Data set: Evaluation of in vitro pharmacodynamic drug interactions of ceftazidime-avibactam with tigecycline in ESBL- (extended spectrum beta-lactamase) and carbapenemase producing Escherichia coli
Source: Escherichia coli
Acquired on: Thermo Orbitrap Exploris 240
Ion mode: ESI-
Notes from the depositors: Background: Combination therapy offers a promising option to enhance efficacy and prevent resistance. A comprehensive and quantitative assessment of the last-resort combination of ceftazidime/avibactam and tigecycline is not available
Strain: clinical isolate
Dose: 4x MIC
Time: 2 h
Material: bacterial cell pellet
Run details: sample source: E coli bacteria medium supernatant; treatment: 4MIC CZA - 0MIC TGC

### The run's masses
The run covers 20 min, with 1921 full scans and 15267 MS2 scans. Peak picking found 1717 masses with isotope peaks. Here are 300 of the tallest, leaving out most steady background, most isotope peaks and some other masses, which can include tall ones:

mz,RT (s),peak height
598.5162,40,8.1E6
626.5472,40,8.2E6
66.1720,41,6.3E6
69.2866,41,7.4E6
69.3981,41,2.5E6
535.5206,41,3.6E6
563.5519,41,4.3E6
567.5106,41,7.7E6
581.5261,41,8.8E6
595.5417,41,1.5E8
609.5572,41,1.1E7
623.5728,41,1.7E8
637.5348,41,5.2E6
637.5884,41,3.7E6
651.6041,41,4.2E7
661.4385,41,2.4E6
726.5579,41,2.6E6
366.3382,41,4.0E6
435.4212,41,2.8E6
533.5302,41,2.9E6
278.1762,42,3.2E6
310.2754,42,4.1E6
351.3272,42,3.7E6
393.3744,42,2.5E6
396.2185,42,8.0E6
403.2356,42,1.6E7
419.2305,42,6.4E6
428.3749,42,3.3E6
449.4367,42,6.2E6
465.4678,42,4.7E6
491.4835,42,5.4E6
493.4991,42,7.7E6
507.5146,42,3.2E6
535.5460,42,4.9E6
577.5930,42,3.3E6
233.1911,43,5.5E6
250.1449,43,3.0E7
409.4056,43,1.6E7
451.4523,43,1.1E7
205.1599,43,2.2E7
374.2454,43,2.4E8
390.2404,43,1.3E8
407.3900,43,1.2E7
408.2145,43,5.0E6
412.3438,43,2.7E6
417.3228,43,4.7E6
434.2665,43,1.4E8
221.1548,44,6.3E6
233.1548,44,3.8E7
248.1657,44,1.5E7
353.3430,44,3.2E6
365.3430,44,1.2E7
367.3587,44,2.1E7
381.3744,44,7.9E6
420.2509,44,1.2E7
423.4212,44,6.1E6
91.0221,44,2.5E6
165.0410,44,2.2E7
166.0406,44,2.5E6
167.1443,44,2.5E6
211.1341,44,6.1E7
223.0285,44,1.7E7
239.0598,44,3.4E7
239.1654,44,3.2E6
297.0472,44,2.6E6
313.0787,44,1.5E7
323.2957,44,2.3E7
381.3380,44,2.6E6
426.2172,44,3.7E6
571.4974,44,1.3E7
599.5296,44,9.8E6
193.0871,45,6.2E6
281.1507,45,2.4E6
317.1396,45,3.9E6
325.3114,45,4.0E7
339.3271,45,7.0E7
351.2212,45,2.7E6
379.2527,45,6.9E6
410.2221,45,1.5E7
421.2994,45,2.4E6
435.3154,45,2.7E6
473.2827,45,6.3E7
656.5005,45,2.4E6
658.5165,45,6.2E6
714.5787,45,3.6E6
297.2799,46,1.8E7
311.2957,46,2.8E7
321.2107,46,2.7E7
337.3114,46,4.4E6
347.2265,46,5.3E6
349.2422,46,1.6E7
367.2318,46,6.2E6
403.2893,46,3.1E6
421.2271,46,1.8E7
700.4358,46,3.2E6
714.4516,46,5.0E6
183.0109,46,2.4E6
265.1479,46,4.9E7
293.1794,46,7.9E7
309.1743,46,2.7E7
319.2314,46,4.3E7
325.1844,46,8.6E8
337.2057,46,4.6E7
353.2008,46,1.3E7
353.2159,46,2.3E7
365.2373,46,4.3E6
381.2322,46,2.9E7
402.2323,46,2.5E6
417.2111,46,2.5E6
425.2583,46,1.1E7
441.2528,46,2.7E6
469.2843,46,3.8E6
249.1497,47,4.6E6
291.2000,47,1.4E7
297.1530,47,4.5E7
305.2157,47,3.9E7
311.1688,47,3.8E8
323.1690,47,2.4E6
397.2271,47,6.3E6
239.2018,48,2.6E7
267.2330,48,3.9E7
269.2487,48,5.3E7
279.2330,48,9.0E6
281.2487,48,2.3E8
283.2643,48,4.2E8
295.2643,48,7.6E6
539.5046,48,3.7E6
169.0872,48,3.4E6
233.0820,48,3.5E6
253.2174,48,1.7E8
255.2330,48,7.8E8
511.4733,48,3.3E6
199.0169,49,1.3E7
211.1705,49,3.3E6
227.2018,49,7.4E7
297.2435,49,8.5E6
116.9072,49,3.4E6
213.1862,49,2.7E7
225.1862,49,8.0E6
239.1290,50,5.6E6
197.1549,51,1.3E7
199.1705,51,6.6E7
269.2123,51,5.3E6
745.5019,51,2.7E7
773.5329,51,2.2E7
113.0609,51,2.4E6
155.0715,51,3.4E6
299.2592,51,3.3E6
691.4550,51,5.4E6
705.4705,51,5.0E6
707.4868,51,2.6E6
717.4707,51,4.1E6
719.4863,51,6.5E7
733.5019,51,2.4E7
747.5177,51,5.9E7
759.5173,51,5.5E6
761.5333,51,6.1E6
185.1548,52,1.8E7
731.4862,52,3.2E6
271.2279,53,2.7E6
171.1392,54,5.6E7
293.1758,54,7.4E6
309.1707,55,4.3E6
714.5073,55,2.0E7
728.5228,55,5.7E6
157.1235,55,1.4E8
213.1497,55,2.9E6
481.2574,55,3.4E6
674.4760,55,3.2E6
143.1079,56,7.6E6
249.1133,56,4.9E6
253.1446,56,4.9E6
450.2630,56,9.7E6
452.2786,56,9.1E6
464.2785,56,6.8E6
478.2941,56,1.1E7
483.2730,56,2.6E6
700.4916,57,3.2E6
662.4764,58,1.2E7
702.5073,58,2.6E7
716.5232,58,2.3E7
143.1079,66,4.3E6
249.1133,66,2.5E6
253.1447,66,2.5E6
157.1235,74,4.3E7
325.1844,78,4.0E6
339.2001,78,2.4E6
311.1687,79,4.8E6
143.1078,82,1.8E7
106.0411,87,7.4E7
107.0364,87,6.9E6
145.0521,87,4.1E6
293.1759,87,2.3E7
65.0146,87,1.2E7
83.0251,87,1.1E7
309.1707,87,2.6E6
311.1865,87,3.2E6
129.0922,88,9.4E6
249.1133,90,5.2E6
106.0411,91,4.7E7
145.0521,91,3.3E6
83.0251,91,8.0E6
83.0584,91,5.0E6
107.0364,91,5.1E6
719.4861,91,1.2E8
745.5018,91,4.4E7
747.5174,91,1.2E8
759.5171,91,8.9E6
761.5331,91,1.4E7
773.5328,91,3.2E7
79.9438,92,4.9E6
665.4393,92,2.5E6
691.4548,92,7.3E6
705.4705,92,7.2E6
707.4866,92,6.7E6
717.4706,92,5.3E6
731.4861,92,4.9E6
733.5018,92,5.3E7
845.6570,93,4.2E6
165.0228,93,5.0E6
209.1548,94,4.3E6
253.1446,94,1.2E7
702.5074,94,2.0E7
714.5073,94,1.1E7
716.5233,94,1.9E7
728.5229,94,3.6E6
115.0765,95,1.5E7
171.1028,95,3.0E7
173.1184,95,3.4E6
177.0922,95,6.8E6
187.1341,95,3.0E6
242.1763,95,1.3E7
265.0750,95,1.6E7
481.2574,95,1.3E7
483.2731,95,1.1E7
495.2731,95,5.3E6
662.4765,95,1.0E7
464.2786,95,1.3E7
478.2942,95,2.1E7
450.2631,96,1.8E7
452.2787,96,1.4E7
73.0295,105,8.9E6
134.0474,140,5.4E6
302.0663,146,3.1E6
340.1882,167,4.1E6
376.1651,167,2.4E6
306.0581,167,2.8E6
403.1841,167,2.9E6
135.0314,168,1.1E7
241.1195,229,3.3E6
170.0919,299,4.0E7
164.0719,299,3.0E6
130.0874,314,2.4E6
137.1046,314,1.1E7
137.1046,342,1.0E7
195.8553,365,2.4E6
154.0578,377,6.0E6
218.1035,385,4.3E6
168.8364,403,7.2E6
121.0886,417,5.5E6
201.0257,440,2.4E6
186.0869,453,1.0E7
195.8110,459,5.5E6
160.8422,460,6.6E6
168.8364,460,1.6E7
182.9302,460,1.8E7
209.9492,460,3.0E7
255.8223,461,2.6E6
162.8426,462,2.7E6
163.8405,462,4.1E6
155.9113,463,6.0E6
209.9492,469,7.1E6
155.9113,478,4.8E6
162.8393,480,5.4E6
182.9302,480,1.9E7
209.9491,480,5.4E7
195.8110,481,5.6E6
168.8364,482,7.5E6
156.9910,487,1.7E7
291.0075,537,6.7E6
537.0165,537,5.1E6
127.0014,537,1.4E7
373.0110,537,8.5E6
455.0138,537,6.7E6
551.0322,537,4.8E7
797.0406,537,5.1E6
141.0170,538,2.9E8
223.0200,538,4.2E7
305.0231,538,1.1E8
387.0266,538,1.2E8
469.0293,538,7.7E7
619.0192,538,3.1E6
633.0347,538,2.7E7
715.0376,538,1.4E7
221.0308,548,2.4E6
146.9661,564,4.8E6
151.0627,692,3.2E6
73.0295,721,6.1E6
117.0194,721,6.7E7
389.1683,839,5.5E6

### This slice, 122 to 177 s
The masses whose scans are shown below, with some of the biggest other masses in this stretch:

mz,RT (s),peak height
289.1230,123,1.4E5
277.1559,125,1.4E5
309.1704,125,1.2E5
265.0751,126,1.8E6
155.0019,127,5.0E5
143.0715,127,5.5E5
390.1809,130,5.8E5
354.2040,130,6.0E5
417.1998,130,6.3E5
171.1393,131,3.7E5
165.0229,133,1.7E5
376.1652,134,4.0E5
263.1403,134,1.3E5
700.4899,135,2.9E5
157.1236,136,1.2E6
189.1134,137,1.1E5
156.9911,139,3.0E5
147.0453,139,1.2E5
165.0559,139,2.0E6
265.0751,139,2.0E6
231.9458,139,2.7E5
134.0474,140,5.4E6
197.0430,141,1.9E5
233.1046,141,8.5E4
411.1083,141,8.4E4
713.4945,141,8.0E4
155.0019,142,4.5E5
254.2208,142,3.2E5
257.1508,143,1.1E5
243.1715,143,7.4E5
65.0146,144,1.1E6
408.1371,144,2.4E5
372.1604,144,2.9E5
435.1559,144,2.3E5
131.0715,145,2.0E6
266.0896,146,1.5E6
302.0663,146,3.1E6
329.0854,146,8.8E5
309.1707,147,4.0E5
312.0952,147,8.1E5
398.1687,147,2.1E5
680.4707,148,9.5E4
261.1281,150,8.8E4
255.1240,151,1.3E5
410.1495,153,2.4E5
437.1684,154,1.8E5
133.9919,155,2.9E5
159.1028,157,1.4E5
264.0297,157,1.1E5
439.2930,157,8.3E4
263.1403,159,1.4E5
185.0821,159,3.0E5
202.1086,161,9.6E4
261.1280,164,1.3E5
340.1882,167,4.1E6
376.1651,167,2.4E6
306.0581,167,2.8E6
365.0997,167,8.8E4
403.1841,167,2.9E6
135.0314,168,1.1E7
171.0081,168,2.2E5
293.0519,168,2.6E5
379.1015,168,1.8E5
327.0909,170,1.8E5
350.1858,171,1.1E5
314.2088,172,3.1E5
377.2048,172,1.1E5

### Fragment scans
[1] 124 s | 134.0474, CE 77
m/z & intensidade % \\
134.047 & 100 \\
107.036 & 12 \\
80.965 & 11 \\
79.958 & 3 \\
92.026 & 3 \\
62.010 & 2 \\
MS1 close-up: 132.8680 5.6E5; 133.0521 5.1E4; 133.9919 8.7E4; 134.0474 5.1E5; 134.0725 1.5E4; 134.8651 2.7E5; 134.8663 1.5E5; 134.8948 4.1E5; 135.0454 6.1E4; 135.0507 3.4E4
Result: Likely Adenine, Nc1nc[nH]c2ncnc1-2 (C5H5N5, [M-H]-).

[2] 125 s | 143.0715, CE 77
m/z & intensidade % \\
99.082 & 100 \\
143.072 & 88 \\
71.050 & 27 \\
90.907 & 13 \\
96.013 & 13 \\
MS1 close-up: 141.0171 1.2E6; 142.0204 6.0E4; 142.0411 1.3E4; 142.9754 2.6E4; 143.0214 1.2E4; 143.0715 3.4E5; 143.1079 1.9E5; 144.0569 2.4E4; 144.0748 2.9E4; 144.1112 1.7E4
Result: [M-H]- of C7H12O3; best candidate, uncertain: 7-oxoheptanoic acid, O=CCCCCCC(=O)O. Confidence 0.53.
Candidates for C7H12O3 [M-H]-, with the chance of each:
- 7-oxoheptanoic acid, O=CCCCCCC(=O)O, p=0.53
- 7-hydroxyhept-2-enoic acid, O=C(O)C=CCCCCO, p=0.06
- other, p=0.41
Peak formulas, by exact mass:
- 143.072 = C7H11O3- (precursor)
- 99.082 = C6H11O- (loss of CO2)
- 71.050 = C4H7O- (loss of C3H4O2)

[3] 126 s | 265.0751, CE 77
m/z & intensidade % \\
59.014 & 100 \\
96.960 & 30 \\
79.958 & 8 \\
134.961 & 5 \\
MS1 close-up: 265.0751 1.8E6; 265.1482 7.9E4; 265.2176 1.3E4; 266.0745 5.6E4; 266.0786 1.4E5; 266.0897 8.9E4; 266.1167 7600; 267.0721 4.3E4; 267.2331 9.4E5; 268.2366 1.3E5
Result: Ion C10H17O6S-, likely [M-H]- of C10H18O6S; structure open. A better scan would help confirm this. Confidence 0.74.
Peak formulas, by exact mass:
- 96.960 = HO4S- (loss of C10H16O2)
- 59.014 = C2H3O2-

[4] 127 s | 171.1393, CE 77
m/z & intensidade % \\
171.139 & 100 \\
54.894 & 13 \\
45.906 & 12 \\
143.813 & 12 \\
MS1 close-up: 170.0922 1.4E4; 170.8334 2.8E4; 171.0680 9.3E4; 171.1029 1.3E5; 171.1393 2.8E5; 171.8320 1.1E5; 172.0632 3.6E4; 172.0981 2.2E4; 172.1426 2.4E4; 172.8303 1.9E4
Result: Best ion formula, uncertain: C10H19O2-.

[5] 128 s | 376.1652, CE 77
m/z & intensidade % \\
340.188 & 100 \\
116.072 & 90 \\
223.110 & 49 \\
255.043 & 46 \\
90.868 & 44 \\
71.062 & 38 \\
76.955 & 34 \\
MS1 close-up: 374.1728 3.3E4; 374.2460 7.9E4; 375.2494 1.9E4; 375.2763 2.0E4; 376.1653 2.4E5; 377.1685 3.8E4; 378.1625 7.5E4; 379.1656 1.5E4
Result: Ion C16H27ClN3O5-, likely [M+Cl]- of C16H27N3O5; structure open. Another ion of the same compound would help confirm this. Confidence 0.88.
Peak formulas, by exact mass:
- 340.188 = C16H26N3O5- (loss of HCl)
- 116.072 = C5H10NO2-
- 71.062 = C3H7N2-

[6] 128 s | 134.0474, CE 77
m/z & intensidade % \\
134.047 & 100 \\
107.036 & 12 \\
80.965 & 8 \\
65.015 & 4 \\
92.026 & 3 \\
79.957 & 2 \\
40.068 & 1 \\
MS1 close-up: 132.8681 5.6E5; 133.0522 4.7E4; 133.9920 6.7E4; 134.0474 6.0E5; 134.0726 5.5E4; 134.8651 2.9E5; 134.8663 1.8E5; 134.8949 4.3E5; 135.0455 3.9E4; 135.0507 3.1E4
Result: Likely Adenine, Nc1nc[nH]c2ncnc1-2 (C5H5N5, [M-H]-). Confidence 0.90.
Candidates for C5H5N5 [M-H]-, with the chance of each:
- Adenine, Nc1nc[nH]c2ncnc1-2, p=0.90
- other, p=0.10
Peak formulas, by exact mass:
- 134.047 = C5H4N5- (precursor)
- 107.036 = C4H3N4- (loss of HCN)
- 92.026 = C4H2N3- (loss of CH2N2)
- 65.015 = C3HN2- (loss of C2H3N3)

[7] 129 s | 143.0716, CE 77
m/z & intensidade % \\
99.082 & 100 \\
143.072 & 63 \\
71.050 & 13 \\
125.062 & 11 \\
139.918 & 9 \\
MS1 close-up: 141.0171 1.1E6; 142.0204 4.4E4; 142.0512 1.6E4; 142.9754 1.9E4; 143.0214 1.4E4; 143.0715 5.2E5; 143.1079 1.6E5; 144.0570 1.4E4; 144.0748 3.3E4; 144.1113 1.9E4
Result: Ion C7H11O3-, likely [M-H]- of C7H12O3; structure open. Confidence 0.99.
Candidates for C7H12O3 [M-H]-, with the chance of each:
- 7-oxoheptanoic acid, O=CCCCCCC(=O)O, p=0.05
- 5-Acetylvaleric Acid, CC(=O)CCCCC(=O)O, p=0.04
- 3-formylhexanoic acid, CCCC(C=O)CC(=O)O, p=0.03
- other, p=0.88
Peak formulas, by exact mass:
- 143.072 = C7H11O3- (precursor)
- 125.062 = C7H9O2- (loss of H2O)
- 99.082 = C6H11O- (loss of CO2)
- 71.050 = C4H7O- (loss of C3H4O2)

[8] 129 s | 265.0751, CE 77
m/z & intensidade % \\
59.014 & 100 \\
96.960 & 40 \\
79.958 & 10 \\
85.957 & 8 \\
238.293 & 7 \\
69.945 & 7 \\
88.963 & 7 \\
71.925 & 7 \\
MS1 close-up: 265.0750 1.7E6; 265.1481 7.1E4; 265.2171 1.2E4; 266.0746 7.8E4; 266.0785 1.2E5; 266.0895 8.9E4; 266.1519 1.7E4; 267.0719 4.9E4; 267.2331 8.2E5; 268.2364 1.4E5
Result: Ion C10H17O6S-, likely [M-H]- of C10H18O6S; structure open. A better scan would help confirm this. Confidence 0.74.
Peak formulas, by exact mass:
- 96.960 = HO4S- (loss of C10H16O2)
- 59.014 = C2H3O2-

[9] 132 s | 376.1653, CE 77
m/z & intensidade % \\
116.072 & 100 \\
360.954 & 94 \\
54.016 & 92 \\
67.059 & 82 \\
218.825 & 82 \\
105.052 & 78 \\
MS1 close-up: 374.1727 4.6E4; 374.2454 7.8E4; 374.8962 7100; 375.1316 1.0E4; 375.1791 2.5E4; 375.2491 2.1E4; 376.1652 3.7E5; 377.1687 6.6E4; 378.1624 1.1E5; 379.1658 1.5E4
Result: The ion is C16H27ClN3O5-. Another ion of the same compound would help confirm this. Some main peaks are unassigned, so the spectrum may be mixed.

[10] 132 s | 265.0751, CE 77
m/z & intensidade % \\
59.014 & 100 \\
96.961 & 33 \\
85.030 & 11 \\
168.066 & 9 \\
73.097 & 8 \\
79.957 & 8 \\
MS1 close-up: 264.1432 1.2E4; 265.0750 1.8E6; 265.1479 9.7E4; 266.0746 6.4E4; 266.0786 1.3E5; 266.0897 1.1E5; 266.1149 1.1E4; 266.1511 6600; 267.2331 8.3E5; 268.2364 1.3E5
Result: Ion C10H17O6S-, likely [M-H]- of C10H18O6S; structure open. A better scan would help confirm this. Confidence 0.74.
Peak formulas, by exact mass:
- 96.961 = HO4S- (loss of C10H16O2)
- 85.030 = C4H5O2- (loss of C6H12O4S)
- 59.014 = C2H3O2-

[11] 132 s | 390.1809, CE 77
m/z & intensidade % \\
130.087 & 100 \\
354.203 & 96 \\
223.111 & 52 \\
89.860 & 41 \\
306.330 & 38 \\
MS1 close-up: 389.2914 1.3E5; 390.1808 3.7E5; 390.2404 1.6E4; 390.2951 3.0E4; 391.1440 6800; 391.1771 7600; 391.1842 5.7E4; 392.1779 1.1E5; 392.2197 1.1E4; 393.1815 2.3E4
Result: Ion C17H29ClN3O5-, likely [M+Cl]- of C17H29N3O5; structure open. A better scan would help confirm this. Confidence 0.72.
Peak formulas, by exact mass:
- 354.203 = C17H28N3O5- (loss of HCl)
- 223.111 = C10H20ClO3- (loss of C7H9N3O2)
- 130.087 = C6H12NO2-

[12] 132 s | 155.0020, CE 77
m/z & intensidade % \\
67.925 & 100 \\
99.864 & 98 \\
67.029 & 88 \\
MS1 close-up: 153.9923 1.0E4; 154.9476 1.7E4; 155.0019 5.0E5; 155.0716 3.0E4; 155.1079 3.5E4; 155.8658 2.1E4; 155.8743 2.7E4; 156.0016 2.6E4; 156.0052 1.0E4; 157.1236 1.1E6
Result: Best ion formula, uncertain: C3H7O5S-. A better scan would help confirm this. Some main peaks are unassigned, so the spectrum may be mixed.

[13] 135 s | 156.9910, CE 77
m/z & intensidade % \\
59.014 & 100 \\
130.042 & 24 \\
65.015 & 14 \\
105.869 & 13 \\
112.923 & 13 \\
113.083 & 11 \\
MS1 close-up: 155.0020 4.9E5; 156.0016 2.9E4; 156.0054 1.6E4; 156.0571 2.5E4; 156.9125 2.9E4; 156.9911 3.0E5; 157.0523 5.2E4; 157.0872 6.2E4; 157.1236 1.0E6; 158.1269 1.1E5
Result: Precursor loses H3PO4 to 59.014. The spectrum may be mixed.

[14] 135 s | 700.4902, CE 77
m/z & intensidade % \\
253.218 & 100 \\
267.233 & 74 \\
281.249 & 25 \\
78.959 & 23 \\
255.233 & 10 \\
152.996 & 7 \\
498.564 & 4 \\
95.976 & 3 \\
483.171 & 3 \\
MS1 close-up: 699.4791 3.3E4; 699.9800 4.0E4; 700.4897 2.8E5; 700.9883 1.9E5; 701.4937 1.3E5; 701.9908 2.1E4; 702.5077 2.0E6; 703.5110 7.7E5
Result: Ion C38H71NO8P-, likely [M-H]- of C38H72NO8P; structure open. Confidence 0.92. Class: Glycerophospholipids. A better scan would help confirm this.
Peak formulas, by exact mass:
- 281.249 = C18H33O2-
- 267.233 = C17H31O2-
- 255.233 = C16H31O2-
- 253.218 = C16H29O2-
- 152.996 = C3H6O5P-
- 78.959 = O3P-

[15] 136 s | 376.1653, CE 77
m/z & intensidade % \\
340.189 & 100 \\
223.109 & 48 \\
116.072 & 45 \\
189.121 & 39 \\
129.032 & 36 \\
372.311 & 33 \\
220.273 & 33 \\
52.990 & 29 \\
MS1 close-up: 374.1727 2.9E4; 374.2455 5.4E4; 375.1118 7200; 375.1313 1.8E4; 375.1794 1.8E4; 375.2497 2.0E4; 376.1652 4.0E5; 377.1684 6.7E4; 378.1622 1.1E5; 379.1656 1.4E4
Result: The ion is C16H27ClN3O5-. Another ion of the same compound would help confirm this.

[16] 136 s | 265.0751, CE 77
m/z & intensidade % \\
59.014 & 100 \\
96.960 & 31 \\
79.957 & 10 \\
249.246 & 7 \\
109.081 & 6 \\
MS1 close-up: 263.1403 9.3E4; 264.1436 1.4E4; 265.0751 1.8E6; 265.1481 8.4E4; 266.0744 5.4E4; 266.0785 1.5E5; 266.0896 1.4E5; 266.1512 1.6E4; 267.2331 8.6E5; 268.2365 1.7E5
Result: Best ion formula, uncertain: C10H17O6S-. A better scan would help confirm this. Confidence 0.87.
Peak formulas, by exact mass:
- 96.960 = HO4S- (loss of C10H16O2)
- 59.014 = C2H3O2-

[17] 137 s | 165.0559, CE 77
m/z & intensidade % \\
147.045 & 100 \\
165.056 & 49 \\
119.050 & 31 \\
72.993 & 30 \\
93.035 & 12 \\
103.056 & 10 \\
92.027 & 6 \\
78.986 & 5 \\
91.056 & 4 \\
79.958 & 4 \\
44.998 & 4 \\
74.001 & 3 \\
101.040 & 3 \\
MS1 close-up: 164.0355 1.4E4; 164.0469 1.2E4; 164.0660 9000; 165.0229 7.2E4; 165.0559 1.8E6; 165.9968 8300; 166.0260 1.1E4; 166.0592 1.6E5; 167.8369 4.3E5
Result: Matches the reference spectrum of 3-phenyllactic acid. Formula C9H10O3, ion [M-H]-, structure C(=O)(O)C(O)Cc1ccccc1. Alternative with the same formula: Tropic acid (O=C(O)C(CO)c1ccccc1). Compound class: Phenylpropanoids and polyketides / Phenylpropanoic acids.
Peak formulas, by exact mass:
- 165.056 = C9H9O3- (precursor)
- 147.045 = C9H7O2- (loss of H2O)
- 119.050 = C8H7O- (loss of CH2O2)
- 103.056 = C8H7- (loss of CH2O3)
- 91.056 = C7H7- (loss of C2H2O3)
- 72.993 = C2HO3- (loss of C7H8)

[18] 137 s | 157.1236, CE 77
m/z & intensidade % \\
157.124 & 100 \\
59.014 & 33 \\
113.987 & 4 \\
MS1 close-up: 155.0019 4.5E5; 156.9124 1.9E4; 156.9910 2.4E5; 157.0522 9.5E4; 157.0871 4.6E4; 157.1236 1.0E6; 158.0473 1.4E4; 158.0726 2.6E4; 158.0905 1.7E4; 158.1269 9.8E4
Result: Ion C9H17O2-, likely [M-H]- of C9H18O2; structure open. A better scan would help confirm this. Confidence 0.84.
Candidates for C9H18O2 [M-H]-, with the chance of each:
- Heptyl acetate, CCCCCCCOC(C)=O, p=0.31
- other, p=0.69
Peak formulas, by exact mass:
- 157.124 = C9H17O2- (precursor)
- 59.014 = C2H3O2- (loss of C7H14)

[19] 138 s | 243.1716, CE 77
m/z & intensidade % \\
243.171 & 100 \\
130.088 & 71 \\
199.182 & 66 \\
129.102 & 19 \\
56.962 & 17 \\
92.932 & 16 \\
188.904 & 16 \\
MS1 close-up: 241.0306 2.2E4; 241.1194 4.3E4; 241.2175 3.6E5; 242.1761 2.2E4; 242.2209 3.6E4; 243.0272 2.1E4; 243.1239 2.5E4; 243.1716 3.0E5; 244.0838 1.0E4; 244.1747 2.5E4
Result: Ion C12H23N2O3-, likely [M-H]- of C12H24N2O3; structure open. Confidence 0.96. Class: Carboxylic acids and derivatives.
Peak formulas, by exact mass:
- 243.171 = C12H23N2O3- (precursor)
- 199.182 = C11H23N2O- (loss of CO2)
- 130.088 = C6H12NO2- (loss of C6H11NO)

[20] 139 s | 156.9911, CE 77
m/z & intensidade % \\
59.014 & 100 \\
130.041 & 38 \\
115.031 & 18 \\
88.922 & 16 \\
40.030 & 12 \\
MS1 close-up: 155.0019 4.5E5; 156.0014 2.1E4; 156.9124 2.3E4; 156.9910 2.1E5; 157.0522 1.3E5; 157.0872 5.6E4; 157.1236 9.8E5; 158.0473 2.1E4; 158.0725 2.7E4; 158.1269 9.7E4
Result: Precursor loses H3PO4 to 59.014. The spectrum may be mixed.

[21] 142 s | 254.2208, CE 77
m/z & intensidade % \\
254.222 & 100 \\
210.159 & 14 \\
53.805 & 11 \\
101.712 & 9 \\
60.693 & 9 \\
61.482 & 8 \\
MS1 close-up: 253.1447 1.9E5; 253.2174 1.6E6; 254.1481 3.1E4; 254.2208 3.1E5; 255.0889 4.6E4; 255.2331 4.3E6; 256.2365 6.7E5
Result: The ion is C16H29O2-. What was isolated is the M+1 isotope of that ion.

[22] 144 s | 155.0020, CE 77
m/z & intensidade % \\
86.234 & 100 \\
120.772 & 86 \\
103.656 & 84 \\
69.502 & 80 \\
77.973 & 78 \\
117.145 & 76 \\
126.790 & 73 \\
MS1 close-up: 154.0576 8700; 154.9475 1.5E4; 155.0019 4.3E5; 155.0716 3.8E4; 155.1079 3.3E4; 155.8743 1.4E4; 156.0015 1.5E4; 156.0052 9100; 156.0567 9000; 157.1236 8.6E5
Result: Best ion formula, uncertain: C3H7O5S-. A better scan would help confirm this. Some main peaks are unassigned, so the spectrum may be mixed.

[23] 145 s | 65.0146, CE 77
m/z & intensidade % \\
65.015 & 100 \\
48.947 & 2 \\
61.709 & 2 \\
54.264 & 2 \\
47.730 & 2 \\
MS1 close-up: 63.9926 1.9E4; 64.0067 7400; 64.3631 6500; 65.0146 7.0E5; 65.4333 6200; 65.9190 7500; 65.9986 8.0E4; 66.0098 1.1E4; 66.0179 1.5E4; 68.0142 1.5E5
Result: The ion is C3HN2-. May be an in-source fragment.

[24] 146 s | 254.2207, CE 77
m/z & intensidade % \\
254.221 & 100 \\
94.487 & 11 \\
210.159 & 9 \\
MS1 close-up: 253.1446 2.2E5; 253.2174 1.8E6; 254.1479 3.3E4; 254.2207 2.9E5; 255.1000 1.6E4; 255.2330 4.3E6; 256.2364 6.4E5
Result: The ion is C16H29O2-. What was isolated is the M+1 isotope of that ion.

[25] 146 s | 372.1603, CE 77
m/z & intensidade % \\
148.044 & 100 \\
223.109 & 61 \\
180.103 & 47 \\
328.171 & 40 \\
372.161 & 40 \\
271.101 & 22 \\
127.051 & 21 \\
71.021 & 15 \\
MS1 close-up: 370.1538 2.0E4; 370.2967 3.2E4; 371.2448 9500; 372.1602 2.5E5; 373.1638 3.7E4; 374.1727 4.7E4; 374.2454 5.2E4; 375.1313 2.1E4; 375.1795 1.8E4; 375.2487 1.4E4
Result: Ion C16H26N3O5S-, likely [M-H]- of C16H27N3O5S; structure open. Confidence 0.92.
Candidates for C16H27N3O5S [M-H]-, with the chance of each:
- CCC(C)C(NC(=O)C1CCC(=O)N1)C(=O)NC(CCSC)C(=O)O (in silico), p=0.06
- CSCCC(NC(=O)C(CC(C)C)NC(=O)C1CCC(=O)N1)C(=O)O (in silico), p=0.05
- other, p=0.89
Peak formulas, by exact mass:
- 372.161 = C16H26N3O5S- (precursor)
- 328.171 = C15H26N3O3S- (loss of CO2)
- 271.101 = C13H19O4S- (loss of C3H7N3O)
- 223.109 = C11H15N2O3- (loss of C5H11NO2S)
- 180.103 = C10H14NO2- (loss of C6H12N2O3S)
- 148.044 = C5H10NO2S-
- 127.051 = C5H7N2O2-

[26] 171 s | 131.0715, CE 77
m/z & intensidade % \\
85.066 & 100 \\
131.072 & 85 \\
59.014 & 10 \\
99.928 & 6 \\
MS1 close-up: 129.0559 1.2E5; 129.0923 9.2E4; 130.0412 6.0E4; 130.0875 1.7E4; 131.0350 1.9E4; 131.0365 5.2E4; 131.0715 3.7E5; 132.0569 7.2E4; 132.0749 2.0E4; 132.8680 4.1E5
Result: The ion is C6H11O3-. Confidence 0.99.
Peak formulas, by exact mass:
- 131.072 = C6H11O3- (precursor)
- 85.066 = C5H9O- (loss of CH2O2)
- 59.014 = C2H3O2- (loss of C4H8O)

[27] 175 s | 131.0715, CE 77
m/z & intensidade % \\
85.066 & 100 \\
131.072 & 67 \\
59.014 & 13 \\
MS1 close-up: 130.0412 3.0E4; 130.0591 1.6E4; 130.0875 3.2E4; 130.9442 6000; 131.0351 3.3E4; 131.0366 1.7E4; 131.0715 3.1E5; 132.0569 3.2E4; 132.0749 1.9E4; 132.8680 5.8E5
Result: The ion is C6H11O3-. Confidence 0.99.
Peak formulas, by exact mass:
- 131.072 = C6H11O3- (precursor)
- 85.066 = C5H9O- (loss of CH2O2)
- 59.014 = C2H3O2- (loss of C4H8O)

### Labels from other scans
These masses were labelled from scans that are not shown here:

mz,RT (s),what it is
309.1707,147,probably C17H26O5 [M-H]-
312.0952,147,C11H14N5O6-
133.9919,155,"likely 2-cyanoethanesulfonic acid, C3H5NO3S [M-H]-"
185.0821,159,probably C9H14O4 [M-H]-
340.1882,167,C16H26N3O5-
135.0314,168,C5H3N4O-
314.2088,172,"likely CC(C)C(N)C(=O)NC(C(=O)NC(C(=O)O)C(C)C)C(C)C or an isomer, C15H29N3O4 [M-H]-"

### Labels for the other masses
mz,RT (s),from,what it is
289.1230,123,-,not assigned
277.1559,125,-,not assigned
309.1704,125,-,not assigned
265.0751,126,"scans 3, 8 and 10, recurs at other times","probably C10H18O6S [M-H]- (perhaps background, or a peak's tail)"
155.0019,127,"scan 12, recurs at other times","tentatively C3H7O5S- (the spectrum may be mixed) (perhaps background, or a peak's tail)"
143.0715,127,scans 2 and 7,"tentatively 7-oxoheptanoic acid, C7H12O3 [M-H]-"
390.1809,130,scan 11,probably C17H29N3O5 [M+Cl]-
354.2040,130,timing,probably [M-H]- of the molecule that gives 390.1809 (C17H29N3O5)
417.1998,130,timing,probably [M+NO3]- of the molecule that gives 390.1809 (C17H29N3O5)
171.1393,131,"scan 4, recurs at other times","tentatively C10H19O2- (perhaps background, or a peak's tail)"
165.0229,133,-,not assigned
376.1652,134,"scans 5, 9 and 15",probably C16H27N3O5 [M+Cl]-
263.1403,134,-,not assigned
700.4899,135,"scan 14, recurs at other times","probably C38H72NO8P [M-H]- (perhaps background, or a peak's tail)"
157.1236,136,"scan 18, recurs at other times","probably C9H18O2 [M-H]- (perhaps background, or a peak's tail)"
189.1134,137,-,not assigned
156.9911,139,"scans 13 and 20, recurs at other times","not assigned (perhaps background, or a peak's tail)"
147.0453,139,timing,probably [M-H-H2O]- of the molecule that gives 165.0559 (putatively 3-phenyllactic acid or an isomer)
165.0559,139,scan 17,"putatively 3-phenyllactic acid or an isomer, C9H10O3 [M-H]-"
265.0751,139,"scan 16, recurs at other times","tentatively C10H17O6S- (perhaps background, or a peak's tail)"
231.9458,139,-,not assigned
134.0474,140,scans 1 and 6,"likely Adenine, C5H5N5 [M-H]-"
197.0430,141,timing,probably [M+NO3]- of the molecule that gives 134.0474 (likely Adenine)
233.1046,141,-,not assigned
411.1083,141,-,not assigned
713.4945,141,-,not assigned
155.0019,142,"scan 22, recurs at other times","tentatively C3H7O5S- (the spectrum may be mixed) (perhaps background, or a peak's tail)"
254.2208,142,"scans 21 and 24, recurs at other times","perhaps an isotope peak of C16H29O2- (perhaps background, or a peak's tail)"
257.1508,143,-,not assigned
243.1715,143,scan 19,probably C12H24N2O3 [M-H]-
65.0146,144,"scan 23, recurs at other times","probably C3HN2- (perhaps background, or a peak's tail)"
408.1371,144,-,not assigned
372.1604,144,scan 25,probably C16H27N3O5S [M-H]-
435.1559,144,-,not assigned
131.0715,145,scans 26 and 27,C6H11O3-
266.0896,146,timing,probably [M-H]- of the molecule that gives 312.0952 (C10H13N5O4)
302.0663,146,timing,probably [M+Cl]- of the molecule that gives 312.0952 (C10H13N5O4)
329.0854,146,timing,probably [M+NO3]- of the molecule that gives 312.0952 (C10H13N5O4)
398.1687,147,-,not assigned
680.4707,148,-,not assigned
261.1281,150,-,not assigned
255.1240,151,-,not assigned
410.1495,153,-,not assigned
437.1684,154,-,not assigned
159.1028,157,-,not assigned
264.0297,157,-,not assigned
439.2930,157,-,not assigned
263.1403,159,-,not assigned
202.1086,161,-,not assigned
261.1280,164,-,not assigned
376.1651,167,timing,probably [M+Cl]- of the molecule that gives 340.1882 (C16H27N3O5)
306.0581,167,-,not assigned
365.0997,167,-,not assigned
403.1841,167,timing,probably [M+NO3]- of the molecule that gives 340.1882 (C16H27N3O5)
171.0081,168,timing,probably [M+Cl]- of the molecule that gives 135.0314 (C5H4N4O)
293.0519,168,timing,probably [2M+Na-2H]- of the molecule that gives 135.0314 (C5H4N4O)
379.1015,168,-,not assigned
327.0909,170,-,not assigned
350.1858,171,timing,probably [M+Cl]- of the molecule that gives 314.2088 (likely CC(C)C(N)C(=O)NC(C(=O)NC(C(=O)O)C(C)C)C(C)C or an isomer)
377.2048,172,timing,probably [M+NO3]- of the molecule that gives 314.2088 (likely CC(C)C(N)C(=O)NC(C(=O)NC(C(=O)O)C(C)C)C(C)C or an isomer)

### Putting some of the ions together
- At 130 s, 3 masses probably come from one molecule, C17H29N3O5: 390.1809 [M+Cl]-, 354.2040 [M-H]- and 417.1998 [M+NO3]-.
- At 139 s, 2 masses probably come from one molecule, putatively 3-phenyllactic acid or an isomer (C9H10O3): 165.0559 [M-H]- and 147.0453 [M-H-H2O]-.
- At 140 s, 2 masses probably come from one molecule, likely Adenine (C5H5N5): 134.0474 [M-H]- and 197.0430 [M+NO3]-.
- At 147 s, 4 masses probably come from one molecule, C10H13N5O4: 312.0952 [M+HCOO]-, 266.0896 [M-H]-, 302.0663 [M+Cl]- and 329.0854 [M+NO3]-.
- At 167 s, 3 masses probably come from one molecule, C16H27N3O5: 340.1882 [M-H]-, 376.1651 [M+Cl]- and 403.1841 [M+NO3]-.
- At 168 s, 3 masses probably come from one molecule, C5H4N4O: 135.0314 [M-H]-, 171.0081 [M+Cl]- and 293.0519 [2M+Na-2H]-.
- At 172 s, 3 masses probably come from one molecule, likely CC(C)C(N)C(=O)NC(C(=O)NC(C(=O)O)C(C)C)C(C)C or an isomer (C15H29N3O4): 314.2088 [M-H]-, 350.1858 [M+Cl]- and 377.2048 [M+NO3]-.